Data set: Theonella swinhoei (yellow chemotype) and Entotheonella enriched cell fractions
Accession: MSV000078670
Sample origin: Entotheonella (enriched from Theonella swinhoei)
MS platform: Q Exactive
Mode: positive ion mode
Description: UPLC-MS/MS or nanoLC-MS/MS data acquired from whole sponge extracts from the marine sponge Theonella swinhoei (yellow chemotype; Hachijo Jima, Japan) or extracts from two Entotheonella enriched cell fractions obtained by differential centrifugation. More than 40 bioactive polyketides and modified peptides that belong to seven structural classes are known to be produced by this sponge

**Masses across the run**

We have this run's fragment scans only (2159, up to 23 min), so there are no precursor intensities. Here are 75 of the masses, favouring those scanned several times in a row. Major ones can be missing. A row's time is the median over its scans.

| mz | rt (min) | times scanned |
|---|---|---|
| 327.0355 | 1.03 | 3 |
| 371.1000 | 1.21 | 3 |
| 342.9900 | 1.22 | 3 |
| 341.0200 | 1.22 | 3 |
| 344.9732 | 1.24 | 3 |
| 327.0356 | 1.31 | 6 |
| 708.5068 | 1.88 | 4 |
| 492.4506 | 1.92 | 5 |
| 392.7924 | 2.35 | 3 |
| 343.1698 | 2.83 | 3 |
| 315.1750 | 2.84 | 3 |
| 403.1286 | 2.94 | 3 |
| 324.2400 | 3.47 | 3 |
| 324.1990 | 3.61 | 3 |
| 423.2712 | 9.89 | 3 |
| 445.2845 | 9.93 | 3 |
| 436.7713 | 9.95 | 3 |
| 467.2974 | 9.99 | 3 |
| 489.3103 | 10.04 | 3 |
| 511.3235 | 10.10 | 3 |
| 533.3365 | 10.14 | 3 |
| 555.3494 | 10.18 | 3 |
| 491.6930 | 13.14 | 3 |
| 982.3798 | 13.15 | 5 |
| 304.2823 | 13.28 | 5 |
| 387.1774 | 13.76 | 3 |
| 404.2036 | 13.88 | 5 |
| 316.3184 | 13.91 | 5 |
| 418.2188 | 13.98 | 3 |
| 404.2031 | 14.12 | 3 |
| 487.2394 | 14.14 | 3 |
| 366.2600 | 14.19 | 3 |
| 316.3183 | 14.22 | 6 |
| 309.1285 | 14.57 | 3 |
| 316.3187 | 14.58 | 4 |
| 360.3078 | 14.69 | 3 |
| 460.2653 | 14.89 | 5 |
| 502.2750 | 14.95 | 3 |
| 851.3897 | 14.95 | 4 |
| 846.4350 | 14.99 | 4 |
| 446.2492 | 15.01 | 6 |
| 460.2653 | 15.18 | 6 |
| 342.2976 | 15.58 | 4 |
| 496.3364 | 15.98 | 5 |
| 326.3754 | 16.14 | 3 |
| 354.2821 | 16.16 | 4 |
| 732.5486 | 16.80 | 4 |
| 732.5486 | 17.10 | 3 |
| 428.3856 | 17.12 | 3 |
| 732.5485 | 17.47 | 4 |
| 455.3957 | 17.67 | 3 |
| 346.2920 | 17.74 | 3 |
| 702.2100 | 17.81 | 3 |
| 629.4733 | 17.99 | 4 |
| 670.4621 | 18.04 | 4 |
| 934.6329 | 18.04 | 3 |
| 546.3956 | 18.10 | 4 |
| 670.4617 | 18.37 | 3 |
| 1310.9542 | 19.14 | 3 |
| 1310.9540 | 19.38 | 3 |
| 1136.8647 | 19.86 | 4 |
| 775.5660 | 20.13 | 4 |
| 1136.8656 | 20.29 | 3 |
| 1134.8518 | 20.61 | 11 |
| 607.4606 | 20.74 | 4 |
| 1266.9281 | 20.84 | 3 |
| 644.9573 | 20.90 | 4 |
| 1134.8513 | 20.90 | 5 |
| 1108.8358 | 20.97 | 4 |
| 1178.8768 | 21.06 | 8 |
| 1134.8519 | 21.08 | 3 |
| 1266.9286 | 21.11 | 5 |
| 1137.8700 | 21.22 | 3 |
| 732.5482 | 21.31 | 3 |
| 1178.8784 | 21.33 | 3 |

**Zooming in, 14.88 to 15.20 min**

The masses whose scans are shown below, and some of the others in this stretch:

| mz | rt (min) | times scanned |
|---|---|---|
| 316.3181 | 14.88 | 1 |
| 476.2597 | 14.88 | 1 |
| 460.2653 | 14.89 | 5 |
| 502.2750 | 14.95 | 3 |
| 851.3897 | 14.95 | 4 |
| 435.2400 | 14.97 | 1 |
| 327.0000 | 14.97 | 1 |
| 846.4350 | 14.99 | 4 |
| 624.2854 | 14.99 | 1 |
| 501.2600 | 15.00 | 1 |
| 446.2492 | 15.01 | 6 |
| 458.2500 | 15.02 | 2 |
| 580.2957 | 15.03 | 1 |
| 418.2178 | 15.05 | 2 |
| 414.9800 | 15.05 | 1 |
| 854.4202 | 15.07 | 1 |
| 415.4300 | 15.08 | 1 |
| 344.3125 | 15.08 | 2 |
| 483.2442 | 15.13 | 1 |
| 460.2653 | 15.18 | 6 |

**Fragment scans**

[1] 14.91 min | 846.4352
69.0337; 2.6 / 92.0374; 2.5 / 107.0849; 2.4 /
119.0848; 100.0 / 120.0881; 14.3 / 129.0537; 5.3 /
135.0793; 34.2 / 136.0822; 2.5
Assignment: Best ion formula, uncertain: C48H64NO12+. Another ion of the same compound would help confirm this.
Peak assignments: 135.0793 C9H11O+; 129.0537 C6H9O3+; 119.0848 C9H11+

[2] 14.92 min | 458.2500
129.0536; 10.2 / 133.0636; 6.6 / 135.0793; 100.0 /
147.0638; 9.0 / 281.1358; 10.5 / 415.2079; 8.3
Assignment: Best ion formula, uncertain: C26H36NO6+.
Peak assignments: 415.2079 C24H31O6+; 281.1358 C15H21O5+; 147.0638 C6H11O4+; 135.0793 C9H11O+; 133.0636 C9H9O+; 129.0536 C6H9O3+

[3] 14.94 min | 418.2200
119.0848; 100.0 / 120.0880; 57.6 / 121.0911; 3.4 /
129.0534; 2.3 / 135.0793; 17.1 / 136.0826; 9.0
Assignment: Fragments with one fitting formula: 119.0848 C9H11+.

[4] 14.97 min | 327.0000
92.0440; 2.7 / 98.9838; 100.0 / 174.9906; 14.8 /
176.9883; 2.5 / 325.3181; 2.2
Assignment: Formula candidates: C14H9NaO6P+ 0.12.

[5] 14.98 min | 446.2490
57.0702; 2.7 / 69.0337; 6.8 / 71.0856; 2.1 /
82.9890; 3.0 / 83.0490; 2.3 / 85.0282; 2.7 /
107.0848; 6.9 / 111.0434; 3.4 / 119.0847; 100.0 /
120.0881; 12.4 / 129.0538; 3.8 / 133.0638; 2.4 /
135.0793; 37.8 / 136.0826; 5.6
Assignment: Likely formula C25H32O6 ([M+NH4]+, ion C25H36NO6+).
Peak assignments: 135.0793 C9H11O+; 119.0847 C9H11+; 107.0848 C8H11+; 69.0337 C4H5O+
Structure candidates for C25H32O6 [M+NH4]+, most likely first: 13% Cc1ccc(C2OC(C(O)CO)C3OC(c4ccc(C)c(C)c4)OC(C)C3O2)cc1C; 9% Cc1ccc(C2OC3COC(c4ccc(C(C)C)cc4)OC3C(C(O)CO)O2)cc1C; 5% Cc1ccc(C2OCC3OC(c4ccc(C(C)C)cc4)OC(C(O)CO)C3O2)cc1C; 73% other

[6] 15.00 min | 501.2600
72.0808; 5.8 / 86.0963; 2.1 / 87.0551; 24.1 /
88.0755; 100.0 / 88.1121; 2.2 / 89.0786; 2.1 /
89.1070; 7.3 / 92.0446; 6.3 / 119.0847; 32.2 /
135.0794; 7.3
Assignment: Fragments with one fitting formula: 135.0794 C9H11O+, 119.0847 C9H11+, 89.1070 C4H13N2+, 88.0755 C4H10NO+, 87.0551 C3H7N2O+, 72.0808 C4H10N+.

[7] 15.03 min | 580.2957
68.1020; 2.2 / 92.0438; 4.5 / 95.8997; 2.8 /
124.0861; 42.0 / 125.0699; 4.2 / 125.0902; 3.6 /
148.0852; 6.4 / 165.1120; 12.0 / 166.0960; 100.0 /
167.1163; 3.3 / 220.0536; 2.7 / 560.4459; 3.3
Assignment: Fragments with one fitting formula: 166.0960 C8H12N3O+, 148.0852 C8H10N3+, 124.0861 C6H10N3+.

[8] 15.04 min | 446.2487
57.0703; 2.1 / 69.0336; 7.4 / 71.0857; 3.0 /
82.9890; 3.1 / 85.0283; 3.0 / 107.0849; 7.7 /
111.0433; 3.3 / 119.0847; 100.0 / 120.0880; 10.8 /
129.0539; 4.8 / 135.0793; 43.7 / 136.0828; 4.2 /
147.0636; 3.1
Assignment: Likely formula C25H32O6 ([M+NH4]+, ion C25H36NO6+).
Peak assignments: 135.0793 C9H11O+; 129.0539 C6H9O3+; 119.0847 C9H11+; 107.0849 C8H11+; 69.0336 C4H5O+
Structure candidates for C25H32O6 [M+NH4]+, most likely first: 13% Cc1ccc(C2OC(C(O)CO)C3OC(c4ccc(C)c(C)c4)OC(C)C3O2)cc1C; 9% Cc1ccc(C2OC3COC(c4ccc(C(C)C)cc4)OC3C(C(O)CO)O2)cc1C; 5% Cc1ccc(C2OCC3OC(c4ccc(C(C)C)cc4)OC(C(O)CO)C3O2)cc1C; 73% other

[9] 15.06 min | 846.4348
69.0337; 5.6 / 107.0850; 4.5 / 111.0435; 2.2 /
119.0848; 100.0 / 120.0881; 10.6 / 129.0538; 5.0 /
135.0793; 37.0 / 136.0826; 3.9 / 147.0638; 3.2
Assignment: Best ion formula, uncertain: C48H64NO12+. Another ion of the same compound would help confirm this.
Peak assignments: 135.0793 C9H11O+; 129.0538 C6H9O3+; 119.0848 C9H11+; 107.0850 C8H11+; 69.0337 C4H5O+

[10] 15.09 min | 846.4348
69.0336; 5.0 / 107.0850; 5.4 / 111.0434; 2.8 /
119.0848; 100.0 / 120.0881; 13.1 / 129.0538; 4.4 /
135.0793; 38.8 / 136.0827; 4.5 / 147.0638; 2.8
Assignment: Best ion formula, uncertain: C48H64NO12+. Another ion of the same compound would help confirm this.
Peak assignments: 135.0793 C9H11O+; 129.0538 C6H9O3+; 119.0848 C9H11+; 107.0850 C8H11+; 69.0336 C4H5O+

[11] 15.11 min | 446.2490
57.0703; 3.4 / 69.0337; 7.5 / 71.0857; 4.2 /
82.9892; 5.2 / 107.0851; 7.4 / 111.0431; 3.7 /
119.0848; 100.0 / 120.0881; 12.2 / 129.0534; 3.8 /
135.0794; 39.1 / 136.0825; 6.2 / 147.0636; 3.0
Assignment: Likely formula C25H32O6 ([M+NH4]+, ion C25H36NO6+).
Peak assignments: 135.0794 C9H11O+; 119.0848 C9H11+; 107.0851 C8H11+; 71.0857 C5H11+; 69.0337 C4H5O+
Structure candidates for C25H32O6 [M+NH4]+, most likely first: 13% Cc1ccc(C2OC(C(O)CO)C3OC(c4ccc(C)c(C)c4)OC(C)C3O2)cc1C; 9% Cc1ccc(C2OC3COC(c4ccc(C(C)C)cc4)OC3C(C(O)CO)O2)cc1C; 5% Cc1ccc(C2OCC3OC(c4ccc(C(C)C)cc4)OC(C(O)CO)C3O2)cc1C; 73% other

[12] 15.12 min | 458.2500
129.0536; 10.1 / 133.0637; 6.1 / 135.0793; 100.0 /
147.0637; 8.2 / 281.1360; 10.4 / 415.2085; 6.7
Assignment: Best ion formula, uncertain: C26H36NO6+.
Peak assignments: 415.2085 C24H31O6+; 281.1360 C15H21O5+; 147.0637 C6H11O4+; 135.0793 C9H11O+; 133.0637 C9H9O+; 129.0536 C6H9O3+

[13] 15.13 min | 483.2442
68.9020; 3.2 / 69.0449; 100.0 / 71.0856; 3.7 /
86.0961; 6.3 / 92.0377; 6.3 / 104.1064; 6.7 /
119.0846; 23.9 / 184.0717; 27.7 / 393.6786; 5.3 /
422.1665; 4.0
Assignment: Fragments with one fitting formula: 119.0846 C9H11+, 104.1064 C5H14NO+, 86.0961 C5H12N+, 69.0449 C3H5N2+.

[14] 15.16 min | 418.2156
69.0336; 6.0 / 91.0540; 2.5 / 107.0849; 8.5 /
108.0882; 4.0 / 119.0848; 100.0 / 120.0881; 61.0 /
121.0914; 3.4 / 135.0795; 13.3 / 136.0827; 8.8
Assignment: Fragments with one fitting formula: 135.0795 C9H11O+, 119.0848 C9H11+, 107.0849 C8H11+, 69.0336 C4H5O+. Formula candidates: C18H32N3O8+ 0.16; C19H36N3O3S2+ 0.09.

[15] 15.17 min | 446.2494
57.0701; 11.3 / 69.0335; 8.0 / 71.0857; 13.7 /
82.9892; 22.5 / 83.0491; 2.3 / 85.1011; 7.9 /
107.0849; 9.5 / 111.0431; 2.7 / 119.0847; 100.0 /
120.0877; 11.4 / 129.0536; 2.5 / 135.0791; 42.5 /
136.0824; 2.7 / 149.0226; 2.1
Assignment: Likely formula C25H32O6 ([M+NH4]+, ion C25H36NO6+). A better scan would help confirm this.
Peak assignments: 135.0791 C9H11O+; 119.0847 C9H11+; 107.0849 C8H11+; 85.1011 C6H13+; 71.0857 C5H11+; 69.0335 C4H5O+; 57.0701 C4H9+
Structure candidates for C25H32O6 [M+NH4]+, most likely first: 12% Cc1ccc(C2OC(C(O)CO)C3OC(c4ccc(C)c(C)c4)OC(C)C3O2)cc1C; 8% Cc1ccc(C2OC3COC(c4ccc(C(C)C)cc4)OC3C(C(O)CO)O2)cc1C; 5% Cc1ccc(C2OCC3OC(c4ccc(C(C)C)cc4)OC(C(O)CO)C3O2)cc1C; 75% other

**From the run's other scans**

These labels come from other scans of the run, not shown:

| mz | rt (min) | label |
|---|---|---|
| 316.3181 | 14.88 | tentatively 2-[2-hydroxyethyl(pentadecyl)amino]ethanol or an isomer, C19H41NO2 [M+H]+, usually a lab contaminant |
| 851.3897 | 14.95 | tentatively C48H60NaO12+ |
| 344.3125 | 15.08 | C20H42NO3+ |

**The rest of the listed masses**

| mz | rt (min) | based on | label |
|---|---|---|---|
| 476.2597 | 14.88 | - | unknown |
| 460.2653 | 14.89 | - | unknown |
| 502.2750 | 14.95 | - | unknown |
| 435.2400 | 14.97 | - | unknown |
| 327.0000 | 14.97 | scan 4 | unknown |
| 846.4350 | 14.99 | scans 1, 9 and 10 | tentatively C48H64NO12+ |
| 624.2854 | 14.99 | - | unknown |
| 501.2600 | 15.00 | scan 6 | unknown |
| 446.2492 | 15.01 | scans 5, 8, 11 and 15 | probably C25H32O6 [M+NH4]+ |
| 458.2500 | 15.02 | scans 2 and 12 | tentatively C26H36NO6+ |
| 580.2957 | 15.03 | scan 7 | unknown |
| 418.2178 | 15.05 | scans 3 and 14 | unknown |
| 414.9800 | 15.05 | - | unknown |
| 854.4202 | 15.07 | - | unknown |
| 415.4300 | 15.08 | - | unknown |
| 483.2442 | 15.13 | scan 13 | unknown |
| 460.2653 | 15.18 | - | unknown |